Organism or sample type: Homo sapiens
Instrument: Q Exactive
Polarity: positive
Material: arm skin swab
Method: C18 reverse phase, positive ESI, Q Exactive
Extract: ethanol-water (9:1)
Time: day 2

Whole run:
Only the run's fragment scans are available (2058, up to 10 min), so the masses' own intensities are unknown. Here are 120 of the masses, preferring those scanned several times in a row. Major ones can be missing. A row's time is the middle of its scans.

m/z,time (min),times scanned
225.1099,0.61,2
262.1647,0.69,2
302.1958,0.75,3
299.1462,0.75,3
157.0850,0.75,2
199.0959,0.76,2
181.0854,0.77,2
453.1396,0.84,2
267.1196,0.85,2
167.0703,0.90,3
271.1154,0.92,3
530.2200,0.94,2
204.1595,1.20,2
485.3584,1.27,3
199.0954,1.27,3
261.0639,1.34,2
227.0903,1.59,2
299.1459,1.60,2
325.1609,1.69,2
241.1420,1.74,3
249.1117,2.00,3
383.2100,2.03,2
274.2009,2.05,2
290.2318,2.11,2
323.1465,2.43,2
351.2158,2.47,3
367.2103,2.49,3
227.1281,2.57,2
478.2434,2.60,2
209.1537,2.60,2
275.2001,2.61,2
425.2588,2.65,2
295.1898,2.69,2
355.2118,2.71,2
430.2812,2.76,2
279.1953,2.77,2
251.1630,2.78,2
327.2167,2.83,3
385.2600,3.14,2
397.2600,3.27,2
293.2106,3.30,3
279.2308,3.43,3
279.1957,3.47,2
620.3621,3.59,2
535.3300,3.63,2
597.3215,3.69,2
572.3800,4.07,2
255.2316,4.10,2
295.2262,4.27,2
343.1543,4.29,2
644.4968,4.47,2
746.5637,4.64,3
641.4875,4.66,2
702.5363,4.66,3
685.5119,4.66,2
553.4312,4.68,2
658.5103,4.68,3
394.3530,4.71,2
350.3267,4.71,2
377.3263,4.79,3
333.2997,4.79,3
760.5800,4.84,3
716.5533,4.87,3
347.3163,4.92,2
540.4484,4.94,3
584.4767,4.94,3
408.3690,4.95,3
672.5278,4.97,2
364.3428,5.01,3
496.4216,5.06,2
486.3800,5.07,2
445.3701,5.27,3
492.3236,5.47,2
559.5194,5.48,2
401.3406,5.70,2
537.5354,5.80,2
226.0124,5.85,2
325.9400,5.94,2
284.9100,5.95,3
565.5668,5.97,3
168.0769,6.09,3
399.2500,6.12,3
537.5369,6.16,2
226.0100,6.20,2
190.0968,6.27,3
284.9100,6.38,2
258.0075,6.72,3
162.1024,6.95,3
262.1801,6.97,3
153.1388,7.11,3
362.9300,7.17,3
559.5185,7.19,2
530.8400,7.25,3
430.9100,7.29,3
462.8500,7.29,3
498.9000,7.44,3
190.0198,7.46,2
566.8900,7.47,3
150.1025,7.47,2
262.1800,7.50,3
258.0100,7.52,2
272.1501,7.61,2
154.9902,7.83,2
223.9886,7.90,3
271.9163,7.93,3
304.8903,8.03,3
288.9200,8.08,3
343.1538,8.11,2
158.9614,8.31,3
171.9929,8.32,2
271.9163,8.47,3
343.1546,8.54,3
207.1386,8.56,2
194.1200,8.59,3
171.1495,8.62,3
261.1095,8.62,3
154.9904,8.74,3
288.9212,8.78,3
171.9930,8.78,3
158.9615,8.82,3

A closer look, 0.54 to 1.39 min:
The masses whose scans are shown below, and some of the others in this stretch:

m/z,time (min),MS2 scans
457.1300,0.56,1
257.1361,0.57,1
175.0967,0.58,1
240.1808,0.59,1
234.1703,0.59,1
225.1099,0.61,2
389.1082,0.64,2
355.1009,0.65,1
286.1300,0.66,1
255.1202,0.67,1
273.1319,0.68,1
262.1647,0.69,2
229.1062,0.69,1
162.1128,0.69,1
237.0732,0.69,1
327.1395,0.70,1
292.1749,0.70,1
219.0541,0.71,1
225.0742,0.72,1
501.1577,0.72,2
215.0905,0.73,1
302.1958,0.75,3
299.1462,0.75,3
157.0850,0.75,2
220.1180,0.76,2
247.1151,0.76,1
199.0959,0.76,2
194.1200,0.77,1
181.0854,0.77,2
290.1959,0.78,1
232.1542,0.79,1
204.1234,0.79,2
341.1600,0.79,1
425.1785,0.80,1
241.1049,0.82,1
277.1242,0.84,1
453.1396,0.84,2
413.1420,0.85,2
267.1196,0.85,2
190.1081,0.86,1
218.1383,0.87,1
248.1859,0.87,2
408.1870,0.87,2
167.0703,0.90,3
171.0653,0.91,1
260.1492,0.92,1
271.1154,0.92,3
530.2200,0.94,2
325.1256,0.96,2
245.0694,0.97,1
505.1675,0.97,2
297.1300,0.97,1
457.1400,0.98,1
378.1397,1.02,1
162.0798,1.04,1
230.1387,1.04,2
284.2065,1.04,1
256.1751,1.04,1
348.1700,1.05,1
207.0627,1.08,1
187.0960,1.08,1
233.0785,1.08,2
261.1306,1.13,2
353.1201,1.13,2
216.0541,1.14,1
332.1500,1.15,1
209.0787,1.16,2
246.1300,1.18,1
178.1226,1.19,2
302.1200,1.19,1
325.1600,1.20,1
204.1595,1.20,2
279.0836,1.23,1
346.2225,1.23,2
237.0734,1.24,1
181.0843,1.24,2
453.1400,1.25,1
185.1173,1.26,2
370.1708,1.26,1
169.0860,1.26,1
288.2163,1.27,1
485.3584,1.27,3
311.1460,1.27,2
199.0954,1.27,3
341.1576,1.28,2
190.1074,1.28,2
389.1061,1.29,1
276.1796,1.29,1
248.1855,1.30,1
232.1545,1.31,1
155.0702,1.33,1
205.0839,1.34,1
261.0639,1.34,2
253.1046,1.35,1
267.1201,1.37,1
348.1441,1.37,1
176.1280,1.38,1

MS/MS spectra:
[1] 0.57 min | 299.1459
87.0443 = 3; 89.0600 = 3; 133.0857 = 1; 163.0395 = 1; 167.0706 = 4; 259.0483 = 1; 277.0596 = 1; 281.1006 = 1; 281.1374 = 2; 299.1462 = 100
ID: Tentative composition C13H24NaO6+. A better scan would help confirm this.

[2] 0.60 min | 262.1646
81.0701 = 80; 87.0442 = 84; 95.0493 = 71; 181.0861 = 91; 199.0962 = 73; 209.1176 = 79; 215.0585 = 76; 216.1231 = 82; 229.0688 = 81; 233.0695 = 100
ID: Tentative composition C12H24NO5+. Estimated probability 0.79.
Peaks:
81.0701 C6H9+ (loss of C6H15NO5)
87.0442 C4H7O2+ (loss of C8H17NO3)
95.0493 C6H7O+
181.0861 C10H13O3+
199.0962 C10H15O4+
209.1176 C12H17O3+ (loss of 2 H2O + NH3)
216.1231 C10H18NO4+ (loss of C2H6O)

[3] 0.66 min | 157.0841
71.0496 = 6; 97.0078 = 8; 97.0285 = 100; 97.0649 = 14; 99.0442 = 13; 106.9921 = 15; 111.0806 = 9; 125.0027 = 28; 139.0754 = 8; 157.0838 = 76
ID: Tentative composition C6H14NaO3+. Much of the strong signal is not assigned to this ion.

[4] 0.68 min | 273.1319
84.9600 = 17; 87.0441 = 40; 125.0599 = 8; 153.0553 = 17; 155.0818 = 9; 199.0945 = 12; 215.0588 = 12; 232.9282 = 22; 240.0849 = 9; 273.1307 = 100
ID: Tentative composition C11H22NaO6+.

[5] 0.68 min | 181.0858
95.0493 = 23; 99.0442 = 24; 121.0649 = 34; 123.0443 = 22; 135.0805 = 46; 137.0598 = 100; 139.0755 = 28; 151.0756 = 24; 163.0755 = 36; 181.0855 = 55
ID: Composition C10H13O3+; not identified further. Estimated probability 1.00.
Peaks:
95.0493 C6H7O+ (loss of C4H6O2)
99.0442 C5H7O2+ (loss of C5H6O)
121.0649 C8H9O+ (loss of C2H4O2)
123.0443 C7H7O2+ (loss of C3H6O)
135.0805 C9H11O+ (loss of CH2O2)
137.0598 C8H9O2+ (loss of C2H4O)
139.0755 C8H11O2+ (loss of C2H2O)
151.0756 C9H11O2+ (loss of CH2O)
163.0755 C10H11O2+ (loss of H2O)
181.0855 C10H13O3+ (precursor)

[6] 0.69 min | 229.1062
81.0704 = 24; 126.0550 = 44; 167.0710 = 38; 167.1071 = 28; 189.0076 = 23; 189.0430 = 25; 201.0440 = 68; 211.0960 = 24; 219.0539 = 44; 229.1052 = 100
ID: Tentative composition C9H18NaO5+. A better scan would help confirm this.

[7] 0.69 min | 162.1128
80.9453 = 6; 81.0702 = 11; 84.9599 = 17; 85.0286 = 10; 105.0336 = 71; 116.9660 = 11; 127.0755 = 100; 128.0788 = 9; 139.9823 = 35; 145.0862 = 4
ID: C7H16NO3+; most likely C7H12O3 as [M+NH4]+. No structure assigned. Much of the strong signal is not assigned to this ion.

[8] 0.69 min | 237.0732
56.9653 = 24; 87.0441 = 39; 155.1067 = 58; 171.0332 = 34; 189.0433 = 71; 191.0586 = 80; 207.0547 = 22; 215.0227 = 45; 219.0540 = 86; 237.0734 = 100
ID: Tentative composition C10H14NaO5+. A better scan would help confirm this. Much of the strong signal is not assigned to this ion.

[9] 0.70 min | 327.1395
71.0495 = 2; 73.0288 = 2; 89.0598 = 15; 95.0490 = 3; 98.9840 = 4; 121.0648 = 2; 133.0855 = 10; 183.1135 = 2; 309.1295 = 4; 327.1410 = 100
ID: Precursor loses H2O to 309.1295. Candidate ion formulas, none certain: C11H23N2O9+, score 0.61; C14H24NaO7+, score 0.13. If right, neutral C11H22N2O9, [M+H]+. If C11H23N2O9+: fragment formulas: 309.1295 C11H21N2O8+, 183.1135 C9H15N2O2+, 133.0855 C6H13O3+, 121.0648 C8H9O+, 95.0490 C6H7O+, 89.0598 C4H9O2+, 73.0288 C3H5O2+, 71.0495 C4H7O+. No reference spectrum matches.

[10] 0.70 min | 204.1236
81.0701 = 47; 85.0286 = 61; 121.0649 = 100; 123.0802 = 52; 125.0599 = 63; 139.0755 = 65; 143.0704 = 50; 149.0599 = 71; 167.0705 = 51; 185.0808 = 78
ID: Composition C9H18NO4+; not identified further. Estimated probability 0.94.
Peaks:
81.0701 C6H9+ (loss of C3H9NO4)
85.0286 C4H5O2+ (loss of C5H13NO2)
121.0649 C8H9O+
125.0599 C7H9O2+
139.0755 C8H11O2+
143.0704 C7H11O3+ (loss of C2H7NO)

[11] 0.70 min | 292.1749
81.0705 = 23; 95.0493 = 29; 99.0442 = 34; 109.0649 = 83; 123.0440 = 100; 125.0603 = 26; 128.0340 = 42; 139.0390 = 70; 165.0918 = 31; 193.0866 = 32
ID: Tentative composition C13H26NO6+. Another ion of the same compound would help confirm this. Estimated probability 0.69.
Peaks:
81.0705 C6H9+
95.0493 C6H7O+
99.0442 C5H7O2+ (loss of C8H19NO4)
109.0649 C7H9O+
123.0440 C7H7O2+
125.0603 C7H9O2+
128.0340 C5H6NO3+
139.0390 C7H7O3+
165.0918 C10H13O2+
193.0866 C11H13O3+

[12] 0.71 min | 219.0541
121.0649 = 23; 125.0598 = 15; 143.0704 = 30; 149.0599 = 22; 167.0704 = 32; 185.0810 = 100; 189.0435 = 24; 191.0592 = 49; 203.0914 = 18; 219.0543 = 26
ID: Reads as calcium adduct ion (CaC7H15O5+). A better scan would help confirm this. Estimated probability 0.95.

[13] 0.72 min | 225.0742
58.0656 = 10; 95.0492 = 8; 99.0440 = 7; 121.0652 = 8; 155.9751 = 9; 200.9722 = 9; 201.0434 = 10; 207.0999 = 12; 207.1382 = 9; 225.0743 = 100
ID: Tentative composition C9H14NaO5+. A better scan would help confirm this.

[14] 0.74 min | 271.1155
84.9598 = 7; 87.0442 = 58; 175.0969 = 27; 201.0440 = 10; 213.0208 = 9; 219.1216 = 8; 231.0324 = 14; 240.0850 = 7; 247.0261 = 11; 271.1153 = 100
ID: C11H20NaO6+; most likely C11H20O6 as [M+Na]+. No structure assigned. Estimated probability 0.90.
Peaks:
87.0442 C4H7O2+ (loss of C7H13NaO4)
175.0969 C8H15O4+ (loss of C3H5NaO2)
219.1216 C10H19O5+ (loss of CHNaO)
271.1153 C11H20NaO6+ (precursor)

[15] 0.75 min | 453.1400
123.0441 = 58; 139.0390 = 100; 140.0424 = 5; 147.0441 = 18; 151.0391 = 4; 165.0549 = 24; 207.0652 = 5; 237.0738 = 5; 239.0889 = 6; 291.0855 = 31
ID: C21H25O11+; most likely C21H24O11 as [M+H]+. No structure assigned. Estimated probability 0.98. Likely class: Flavonoids.
Possible structures for C21H24O11 [M+H]+ (probability):
Catechin 7-O-glucopyranoside, OCC1OC(Oc2cc(O)c3c(c2)OC(c2ccc(O)c(O)c2)C(O)C3)C(O)C(O)C1O 0.50
Catechin-5-O-glucoside, OCC1OC(Oc2cc(O)cc3c2CC(O)C(c2ccc(O)c(O)c2)O3)C(O)C(O)C1O 0.17
Catechin 4'-O-glucopyranoside, OCC1OC(Oc2ccc(C3Oc4cc(O)cc(O)c4CC3O)cc2O)C(O)C(O)C1O 0.07
Catechin 3'-glucoside, OCC1OC(Oc2cc(C3Oc4cc(O)cc(O)c4CC3O)ccc2O)C(O)C(O)C1O 0.05
other 0.21
Peaks:
123.0441 C7H7O2+
139.0390 C7H7O3+
147.0441 C9H7O2+
151.0391 C8H7O3+
165.0549 C9H9O3+
207.0652 C11H11O4+
291.0855 C15H15O6+ (loss of C6H10O5)

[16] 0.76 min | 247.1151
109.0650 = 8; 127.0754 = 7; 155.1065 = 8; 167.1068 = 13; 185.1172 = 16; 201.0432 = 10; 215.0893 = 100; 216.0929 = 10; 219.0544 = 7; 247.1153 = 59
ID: Tentative composition C9H20NaO6+. A better scan would help confirm this. Estimated probability 0.75.
Peaks:
109.0650 C7H9O+
127.0754 C7H11O2+
155.1065 C9H15O2+
215.0893 C8H16NaO5+ (loss of CH4O)
247.1153 C9H20NaO6+ (precursor)

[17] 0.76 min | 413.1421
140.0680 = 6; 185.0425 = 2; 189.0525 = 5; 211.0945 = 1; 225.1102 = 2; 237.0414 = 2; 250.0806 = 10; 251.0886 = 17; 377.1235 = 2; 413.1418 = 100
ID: C17H26NaO10+; most likely C17H26O10 as [M+Na]+. No structure assigned. Estimated probability 0.95.
Possible structures for C17H26O10 [M+Na]+ (probability):
COc1cc(CC(O)CO)cc(OC)c1OC1OC(CO)C(O)C(O)C1O 0.48
other 0.52
Peaks:
185.0425 C6H10NaO5+
189.0525 C9H10NaO3+
211.0945 C9H16NaO4+
225.1102 C10H18NaO4+ (loss of C7H8O6)
250.0806 C11H15NaO5+•
251.0886 C11H16NaO5+ (loss of C6H10O5)
413.1418 C17H26NaO10+ (precursor)

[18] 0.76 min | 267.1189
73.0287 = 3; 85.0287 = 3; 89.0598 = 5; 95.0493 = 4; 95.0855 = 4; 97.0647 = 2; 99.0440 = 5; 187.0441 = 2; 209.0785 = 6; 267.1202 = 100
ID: Tentative composition C12H20NaO5+. A better scan would help confirm this. Estimated probability 0.69.
Peaks:
73.0287 C3H5O2+ (loss of C9H15NaO3)
85.0287 C4H5O2+ (loss of C8H15NaO3)
89.0598 C4H9O2+ (loss of C8H11NaO3)
95.0493 C6H7O+ (loss of C6H13NaO4)
95.0855 C7H11+ (loss of C5H9NaO5)
97.0647 C6H9O+ (loss of C6H11NaO4)
99.0440 C5H7O2+ (loss of C7H13NaO3)
209.0785 C9H14NaO4+ (loss of C3H6O)
267.1202 C12H20NaO5+ (precursor)

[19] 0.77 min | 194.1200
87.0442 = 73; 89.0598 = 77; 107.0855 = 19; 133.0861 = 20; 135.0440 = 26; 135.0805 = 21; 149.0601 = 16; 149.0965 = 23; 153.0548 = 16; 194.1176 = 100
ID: C11H16NO2+; most likely C11H15NO2 as [M+H]+. No structure assigned. Estimated probability 0.84.
Peaks:
87.0442 C4H7O2+ (loss of C7H9N)
107.0855 C8H11+ (loss of C3H5NO2)
135.0440 C8H7O2+ (loss of C3H9N)
135.0805 C9H11O+ (loss of C2H5NO)
149.0601 C9H9O2+ (loss of C2H7N)
149.0965 C10H13O+ (loss of CH3NO)
194.1176 C11H16NO2+ (precursor)

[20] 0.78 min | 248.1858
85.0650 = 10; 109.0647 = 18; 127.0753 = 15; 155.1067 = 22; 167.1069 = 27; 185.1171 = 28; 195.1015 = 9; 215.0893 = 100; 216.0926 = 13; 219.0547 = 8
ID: C12H26NO4+; most likely C12H22O4 as [M+NH4]+. No structure assigned.

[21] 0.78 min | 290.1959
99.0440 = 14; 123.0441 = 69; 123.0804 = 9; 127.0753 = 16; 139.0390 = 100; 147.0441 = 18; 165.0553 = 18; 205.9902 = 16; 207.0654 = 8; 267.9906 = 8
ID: Tentative composition C14H28NO5+. A better scan would help confirm this. Estimated probability 0.81.
Peaks:
99.0440 C5H7O2+ (loss of C9H21NO3)
123.0441 C7H7O2+
127.0753 C7H11O2+ (loss of C7H17NO3)
139.0390 C7H7O3+
147.0441 C9H7O2+

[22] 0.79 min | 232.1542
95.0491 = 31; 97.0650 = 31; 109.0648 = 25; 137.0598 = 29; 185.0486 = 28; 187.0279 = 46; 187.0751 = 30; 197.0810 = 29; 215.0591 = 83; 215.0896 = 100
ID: C11H22NO4+; most likely C11H18O4 as [M+NH4]+. No structure assigned. Much of the strong signal is not assigned to this ion.

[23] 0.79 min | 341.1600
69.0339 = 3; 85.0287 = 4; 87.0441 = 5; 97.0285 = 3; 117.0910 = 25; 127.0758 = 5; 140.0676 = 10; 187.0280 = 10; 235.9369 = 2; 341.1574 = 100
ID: Small ions: 127.0758 C7H11O2+, 87.0441 C4H7O2+, 85.0287 C4H5O2+. No confident formula. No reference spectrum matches.

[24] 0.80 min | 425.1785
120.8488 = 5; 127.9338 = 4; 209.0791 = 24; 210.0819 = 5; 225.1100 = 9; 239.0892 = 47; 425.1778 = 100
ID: Tentative composition C16H29N2O11+. Another ion of the same compound would help confirm this.

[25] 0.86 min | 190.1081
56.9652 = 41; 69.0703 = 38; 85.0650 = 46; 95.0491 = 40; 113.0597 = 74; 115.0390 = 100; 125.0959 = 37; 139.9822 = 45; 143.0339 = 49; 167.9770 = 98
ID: C8H16NO4+; most likely C8H12O4 as [M+NH4]+. No structure assigned. Estimated probability 0.91.
Peaks:
69.0703 C5H9+ (loss of C3H7NO4)
85.0650 C5H9O+ (loss of C3H7NO3)
95.0491 C6H7O+
113.0597 C6H9O2+ (loss of C2H7NO2)
115.0390 C5H7O3+ (loss of C3H9NO)

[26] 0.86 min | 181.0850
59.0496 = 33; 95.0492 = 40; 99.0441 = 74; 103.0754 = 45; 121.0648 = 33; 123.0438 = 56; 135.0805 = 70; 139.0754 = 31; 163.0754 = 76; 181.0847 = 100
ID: Composition C10H13O3+; not identified further. Estimated probability 0.92.
Peaks:
59.0496 C3H7O+ (loss of C7H6O2)
95.0492 C6H7O+ (loss of C4H6O2)
99.0441 C5H7O2+ (loss of C5H6O)
121.0648 C8H9O+ (loss of C2H4O2)
123.0438 C7H7O2+ (loss of C3H6O)
135.0805 C9H11O+ (loss of CH2O2)
139.0754 C8H11O2+ (loss of C2H2O)
163.0754 C10H11O2+ (loss of H2O)
181.0847 C10H13O3+ (precursor)

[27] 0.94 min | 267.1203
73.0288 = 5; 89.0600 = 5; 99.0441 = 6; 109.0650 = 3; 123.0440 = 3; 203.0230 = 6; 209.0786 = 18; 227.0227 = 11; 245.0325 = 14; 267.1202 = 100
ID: C12H20NaO5+; most likely C12H20O5 as [M+Na]+. No structure assigned. Estimated probability 0.92.
Peaks:
73.0288 C3H5O2+ (loss of C9H15NaO3)
89.0600 C4H9O2+ (loss of C8H11NaO3)
99.0441 C5H7O2+ (loss of C7H13NaO3)
109.0650 C7H9O+ (loss of C5H11NaO4)
123.0440 C7H7O2+
209.0786 C9H14NaO4+ (loss of C3H6O)
267.1202 C12H20NaO5+ (precursor)

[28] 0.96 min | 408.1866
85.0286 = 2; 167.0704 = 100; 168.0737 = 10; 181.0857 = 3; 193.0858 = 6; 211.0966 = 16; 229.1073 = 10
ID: Elutes with scan 17, and together they fit one molecule, C17H26O10, as [M+Na]+ there and [M+NH4]+ here. [M+NH4]+ of C17H26O10; a weak lead is COc1cc(CC(O)CO)cc(OC)c1OC1OC(CO)C(O)C(O)C1O or something close to it. Estimated probability 0.53.
Peaks:
167.0704 C9H11O3+
193.0858 C11H13O3+
211.0966 C11H15O4+ (loss of C6H15NO6)
229.1073 C11H17O5+ (loss of C6H13NO5)

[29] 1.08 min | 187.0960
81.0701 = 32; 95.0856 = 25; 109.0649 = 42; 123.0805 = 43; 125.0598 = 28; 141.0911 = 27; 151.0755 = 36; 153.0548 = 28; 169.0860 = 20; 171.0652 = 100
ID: Composition C9H15O4+; not identified further. Possibly formed in the source. Estimated probability 1.00.
Peaks:
81.0701 C6H9+ (loss of C3H6O4)
95.0856 C7H11+ (loss of C2H4O4)
109.0649 C7H9O+ (loss of C2H6O3)
125.0598 C7H9O2+ (loss of C2H6O2)
141.0911 C8H13O2+ (loss of CH2O2)
151.0755 C9H11O2+ (loss of 2 H2O)
153.0548 C8H9O3+
169.0860 C9H13O3+ (loss of H2O)
171.0652 C8H11O4+ (loss of CH4)

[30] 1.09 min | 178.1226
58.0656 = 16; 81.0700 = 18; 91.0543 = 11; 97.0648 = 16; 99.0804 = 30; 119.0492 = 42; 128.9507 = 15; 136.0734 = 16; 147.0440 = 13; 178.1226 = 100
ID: C11H16NO+; most likely C11H15NO as [M+H]+. No structure assigned. Estimated probability 0.93.
Peaks:
58.0656 C3H8N+ (loss of C8H8O)
81.0700 C6H9+ (loss of C5H7NO)
91.0543 C7H7+ (loss of C4H9NO)
97.0648 C6H9O+ (loss of C5H7N)
99.0804 C6H11O+ (loss of C5H5N)
119.0492 C8H7O+ (loss of C3H9N)
178.1226 C11H16NO+ (precursor)

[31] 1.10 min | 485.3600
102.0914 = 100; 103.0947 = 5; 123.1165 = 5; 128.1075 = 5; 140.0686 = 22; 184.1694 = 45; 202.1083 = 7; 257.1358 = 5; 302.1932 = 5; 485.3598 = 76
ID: C26H49N2O6+; most likely C26H48N2O6 as [M+H]+. No structure assigned. Estimated probability 0.94.
Possible structures for C26H48N2O6 [M+H]+ (probability):
CC1(C)CC(OC(=O)CCC(=O)OC2CC(C)(C)N(CCO)C(C)(C)C2)CC(C)(C)N1CCO 0.49
CCON1C(C)(C)CC(OC(=O)CCC(=O)OC2CC(C)(C)N(OCC)C(C)(C)C2)CC1(C)C 0.05
other 0.46
Peaks:
102.0914 C5H12NO+
123.1165 C9H15+
128.1075 C7H14NO+
184.1694 C11H22NO+
202.1083 C9H16NO4+
485.3598 C26H49N2O6+ (precursor)

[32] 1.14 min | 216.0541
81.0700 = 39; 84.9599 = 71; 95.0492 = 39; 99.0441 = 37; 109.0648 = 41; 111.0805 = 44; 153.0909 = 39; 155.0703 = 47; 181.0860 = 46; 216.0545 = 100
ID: Small ions: 81.0700 C6H9+. No confident formula. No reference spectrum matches.

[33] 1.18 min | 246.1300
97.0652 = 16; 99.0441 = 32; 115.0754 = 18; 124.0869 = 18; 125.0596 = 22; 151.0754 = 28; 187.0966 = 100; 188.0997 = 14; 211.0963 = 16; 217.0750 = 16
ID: No confident formula. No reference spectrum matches.

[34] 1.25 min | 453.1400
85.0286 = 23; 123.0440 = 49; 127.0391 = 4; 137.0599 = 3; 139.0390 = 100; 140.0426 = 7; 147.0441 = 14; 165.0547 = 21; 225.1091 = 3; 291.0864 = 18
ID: C21H25O11+; most likely C21H24O11 as [M+H]+. No structure assigned. Estimated probability 0.98. Likely class: Flavonoids.
Possible structures for C21H24O11 [M+H]+ (probability):
Catechin 7-O-glucopyranoside, OCC1OC(Oc2cc(O)c3c(c2)OC(c2ccc(O)c(O)c2)C(O)C3)C(O)C(O)C1O 0.50
Catechin-5-O-glucoside, OCC1OC(Oc2cc(O)cc3c2CC(O)C(c2ccc(O)c(O)c2)O3)C(O)C(O)C1O 0.17
Catechin 4'-O-glucopyranoside, OCC1OC(Oc2ccc(C3Oc4cc(O)cc(O)c4CC3O)cc2O)C(O)C(O)C1O 0.07
Catechin 3'-glucoside, OCC1OC(Oc2cc(C3Oc4cc(O)cc(O)c4CC3O)ccc2O)C(O)C(O)C1O 0.05
other 0.21
Peaks:
85.0286 C4H5O2+
123.0440 C7H7O2+
139.0390 C7H7O3+
147.0441 C9H7O2+
165.0547 C9H9O3+
291.0864 C15H15O6+ (loss of C6H10O5)

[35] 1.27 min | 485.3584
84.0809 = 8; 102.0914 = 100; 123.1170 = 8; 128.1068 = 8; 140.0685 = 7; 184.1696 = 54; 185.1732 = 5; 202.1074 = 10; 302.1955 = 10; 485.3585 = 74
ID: C26H49N2O6+; most likely C26H48N2O6 as [M+H]+. No structure assigned. Estimated probability 0.96.
Possible structures for C26H48N2O6 [M+H]+ (probability):
CC1(C)CC(OC(=O)CCC(=O)OC2CC(C)(C)N(CCO)C(C)(C)C2)CC(C)(C)N1CCO 0.49
CCON1C(C)(C)CC(OC(=O)CCC(=O)OC2CC(C)(C)N(OCC)C(C)(C)C2)CC1(C)C 0.05
other 0.46
Peaks:
84.0809 C5H10N+
102.0914 C5H12NO+
123.1170 C9H15+
128.1068 C7H14NO+
184.1696 C11H22NO+
202.1074 C9H16NO4+
302.1955 C15H28NO5+ (loss of C11H21NO)
485.3585 C26H49N2O6+ (precursor)

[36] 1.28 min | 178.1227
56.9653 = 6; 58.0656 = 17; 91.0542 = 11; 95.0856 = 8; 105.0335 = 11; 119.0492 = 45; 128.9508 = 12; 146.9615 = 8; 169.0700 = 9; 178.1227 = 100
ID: C11H16NO+; most likely C11H15NO as [M+H]+. No structure assigned. Estimated probability 0.94.
Peaks:
58.0656 C3H8N+ (loss of C8H8O)
91.0542 C7H7+ (loss of C4H9NO)
95.0856 C7H11+ (loss of C4H5NO)
105.0335 C7H5O+ (loss of C4H11N)
119.0492 C8H7O+ (loss of C3H9N)
178.1227 C11H16NO+ (precursor)

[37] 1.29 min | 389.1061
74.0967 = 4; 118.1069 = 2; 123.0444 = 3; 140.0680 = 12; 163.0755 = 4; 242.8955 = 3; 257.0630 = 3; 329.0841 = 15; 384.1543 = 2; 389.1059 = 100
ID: Composition C14H22NaO11+; not identified further. Another ion of the same compound would help confirm this.

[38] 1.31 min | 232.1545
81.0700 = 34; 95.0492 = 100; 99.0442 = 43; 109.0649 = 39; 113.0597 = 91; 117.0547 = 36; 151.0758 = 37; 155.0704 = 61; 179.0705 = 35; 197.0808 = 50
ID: C11H22NO4+; most likely C11H18O4 as [M+NH4]+. No structure assigned. Estimated probability 0.95.
Peaks:
81.0700 C6H9+ (loss of C5H13NO4)
95.0492 C6H7O+
99.0442 C5H7O2+ (loss of C6H15NO2)
109.0649 C7H9O+
113.0597 C6H9O2+ (loss of C5H13NO2)
117.0547 C5H9O3+ (loss of C6H13NO)
151.0758 C9H11O2+
155.0704 C8H11O3+

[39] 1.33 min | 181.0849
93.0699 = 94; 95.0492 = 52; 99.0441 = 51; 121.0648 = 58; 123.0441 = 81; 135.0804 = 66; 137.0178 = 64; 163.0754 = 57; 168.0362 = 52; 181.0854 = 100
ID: Composition C10H13O3+; not identified further. Estimated probability 1.00.
Peaks:
93.0699 C7H9+ (loss of C3H4O3)
95.0492 C6H7O+ (loss of C4H6O2)
99.0441 C5H7O2+ (loss of C5H6O)
121.0648 C8H9O+ (loss of C2H4O2)
123.0441 C7H7O2+ (loss of C3H6O)
135.0804 C9H11O+ (loss of CH2O2)
163.0754 C10H11O2+ (loss of H2O)
181.0854 C10H13O3+ (precursor)

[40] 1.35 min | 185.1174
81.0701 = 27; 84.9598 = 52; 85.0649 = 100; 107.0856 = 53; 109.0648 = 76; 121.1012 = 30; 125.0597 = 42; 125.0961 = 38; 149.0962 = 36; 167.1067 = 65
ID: Composition C10H17O3+; not identified further. Estimated probability 0.99.
Peaks:
81.0701 C6H9+ (loss of C4H8O3)
85.0649 C5H9O+ (loss of C5H8O2)
107.0856 C8H11+ (loss of C2H6O3)
109.0648 C7H9O+ (loss of C3H8O2)
125.0597 C7H9O2+ (loss of C3H8O)
149.0962 C10H13O+ (loss of 2 H2O)
167.1067 C10H15O2+ (loss of H2O)

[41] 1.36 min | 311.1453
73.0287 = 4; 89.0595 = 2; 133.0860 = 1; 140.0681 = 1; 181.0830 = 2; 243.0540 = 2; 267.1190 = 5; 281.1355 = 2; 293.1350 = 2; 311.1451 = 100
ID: Formula only (level 4): C11H22N2O8, [M+H]+.
Peaks:
73.0287 C3H5O2+
89.0595 C4H9O2+
133.0860 C6H13O3+ (loss of C5H10N2O5)
181.0830 C5H13N2O5+ (loss of C6H10O3)
267.1190 C9H19N2O7+ (loss of C2H4O)
281.1355 C10H21N2O7+ (loss of CH2O)
293.1350 C11H21N2O7+ (loss of H2O)
311.1451 C11H23N2O8+ (precursor)

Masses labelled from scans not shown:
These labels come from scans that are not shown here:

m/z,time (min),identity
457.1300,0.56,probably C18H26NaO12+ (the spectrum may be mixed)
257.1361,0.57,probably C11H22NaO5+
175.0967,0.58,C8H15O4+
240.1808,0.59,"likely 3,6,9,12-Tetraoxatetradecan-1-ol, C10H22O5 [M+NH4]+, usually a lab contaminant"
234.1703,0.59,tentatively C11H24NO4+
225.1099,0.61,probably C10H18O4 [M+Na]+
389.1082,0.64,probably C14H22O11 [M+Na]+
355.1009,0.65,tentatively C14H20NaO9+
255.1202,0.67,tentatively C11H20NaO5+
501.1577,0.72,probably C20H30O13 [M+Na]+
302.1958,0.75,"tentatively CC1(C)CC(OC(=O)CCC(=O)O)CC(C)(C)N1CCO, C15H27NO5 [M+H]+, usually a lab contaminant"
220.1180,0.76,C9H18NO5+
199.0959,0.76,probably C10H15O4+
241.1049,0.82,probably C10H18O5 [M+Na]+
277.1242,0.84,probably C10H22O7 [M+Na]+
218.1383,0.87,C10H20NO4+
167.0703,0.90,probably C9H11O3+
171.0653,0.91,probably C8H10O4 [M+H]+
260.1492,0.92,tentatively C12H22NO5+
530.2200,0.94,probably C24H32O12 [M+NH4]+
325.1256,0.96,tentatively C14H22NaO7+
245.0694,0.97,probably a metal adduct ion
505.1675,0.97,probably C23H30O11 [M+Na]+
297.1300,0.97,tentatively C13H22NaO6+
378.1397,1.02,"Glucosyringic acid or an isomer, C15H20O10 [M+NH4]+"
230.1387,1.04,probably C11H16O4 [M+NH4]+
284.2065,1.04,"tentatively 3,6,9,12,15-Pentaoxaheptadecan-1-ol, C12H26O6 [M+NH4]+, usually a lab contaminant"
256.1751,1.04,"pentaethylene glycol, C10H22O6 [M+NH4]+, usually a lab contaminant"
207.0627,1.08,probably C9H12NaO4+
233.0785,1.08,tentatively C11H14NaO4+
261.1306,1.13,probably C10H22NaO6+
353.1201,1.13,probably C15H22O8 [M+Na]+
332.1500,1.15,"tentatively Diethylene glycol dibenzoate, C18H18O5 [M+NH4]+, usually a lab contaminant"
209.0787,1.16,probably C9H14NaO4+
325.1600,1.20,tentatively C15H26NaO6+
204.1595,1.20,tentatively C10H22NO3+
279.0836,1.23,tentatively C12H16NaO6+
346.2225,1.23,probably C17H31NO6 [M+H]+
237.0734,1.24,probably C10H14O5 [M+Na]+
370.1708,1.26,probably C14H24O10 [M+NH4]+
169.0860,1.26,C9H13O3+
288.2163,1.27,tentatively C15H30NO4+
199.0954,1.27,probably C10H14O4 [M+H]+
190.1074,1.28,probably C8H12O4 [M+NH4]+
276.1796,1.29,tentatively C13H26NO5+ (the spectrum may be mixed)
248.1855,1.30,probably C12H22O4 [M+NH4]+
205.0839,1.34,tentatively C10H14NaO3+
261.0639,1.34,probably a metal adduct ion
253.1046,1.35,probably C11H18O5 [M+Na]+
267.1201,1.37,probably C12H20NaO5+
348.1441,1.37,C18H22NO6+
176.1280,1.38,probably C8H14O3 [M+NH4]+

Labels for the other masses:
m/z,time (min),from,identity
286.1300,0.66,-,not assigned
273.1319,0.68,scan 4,tentatively C11H22NaO6+
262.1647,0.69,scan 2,tentatively C12H24NO5+
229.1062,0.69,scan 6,tentatively C9H18NaO5+
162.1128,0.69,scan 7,probably C7H12O3 [M+NH4]+ (the spectrum may be mixed)
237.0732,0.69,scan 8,tentatively C10H14NaO5+ (the spectrum may be mixed)
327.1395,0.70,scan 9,not assigned
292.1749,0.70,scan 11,tentatively C13H26NO6+
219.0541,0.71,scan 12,probably a calcium adduct ion
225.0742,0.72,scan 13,tentatively C9H14NaO5+
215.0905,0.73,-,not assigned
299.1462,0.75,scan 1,tentatively C13H24NaO6+
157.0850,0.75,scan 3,tentatively C6H14NaO3+ (the spectrum may be mixed)
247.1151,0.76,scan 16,tentatively C9H20NaO6+
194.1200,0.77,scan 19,probably C11H15NO2 [M+H]+
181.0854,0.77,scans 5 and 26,C10H13O3+
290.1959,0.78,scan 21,tentatively C14H28NO5+
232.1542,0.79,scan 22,probably C11H18O4 [M+NH4]+ (the spectrum may be mixed)
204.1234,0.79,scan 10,C9H18NO4+
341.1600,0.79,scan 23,not assigned
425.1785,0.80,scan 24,tentatively C16H29N2O11+
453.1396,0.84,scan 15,probably C21H24O11 [M+H]+
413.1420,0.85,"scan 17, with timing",probably [M+Na]+ of the molecule that gives 408.1870 (tentatively COc1cc(CC(O)CO)cc(OC)c1OC1OC(CO)C(O)C(O)C1O or an isomer)
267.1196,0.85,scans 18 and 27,probably C12H20O5 [M+Na]+
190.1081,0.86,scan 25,probably C8H12O4 [M+NH4]+
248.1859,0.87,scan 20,probably C12H22O4 [M+NH4]+
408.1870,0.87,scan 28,"tentatively COc1cc(CC(O)CO)cc(OC)c1OC1OC(CO)C(O)C(O)C1O or an isomer, C17H26O10 [M+NH4]+"
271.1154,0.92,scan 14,probably C11H20O6 [M+Na]+
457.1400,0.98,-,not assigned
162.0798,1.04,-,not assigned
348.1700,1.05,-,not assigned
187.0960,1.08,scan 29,C9H15O4+
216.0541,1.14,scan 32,not assigned
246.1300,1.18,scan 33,not assigned
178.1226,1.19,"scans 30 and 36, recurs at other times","probably C11H15NO [M+H]+ (perhaps background, or a peak's tail)"
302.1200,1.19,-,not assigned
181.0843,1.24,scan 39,C10H13O3+
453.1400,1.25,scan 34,probably C21H24O11 [M+H]+
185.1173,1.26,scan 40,C10H17O3+
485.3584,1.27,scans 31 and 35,probably C26H48N2O6 [M+H]+
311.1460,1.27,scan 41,probably C11H22N2O8 [M+H]+
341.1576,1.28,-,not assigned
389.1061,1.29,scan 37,probably C14H22NaO11+
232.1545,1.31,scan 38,probably C11H18O4 [M+NH4]+
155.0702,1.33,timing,probably [M+H-H2O]+ of the molecule that gives 190.1074 (C8H12O4)

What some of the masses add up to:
- At 0.87 min, 2 masses probably come from one molecule, tentatively COc1cc(CC(O)CO)cc(OC)c1OC1OC(CO)C(O)C(O)C1O or an isomer (C17H26O10): 408.1870 [M+NH4]+ and 413.1420 [M+Na]+.
- At 1.28 min, 2 masses probably come from one molecule, C8H12O4: 190.1074 [M+NH4]+ and 155.0702 [M+H-H2O]+.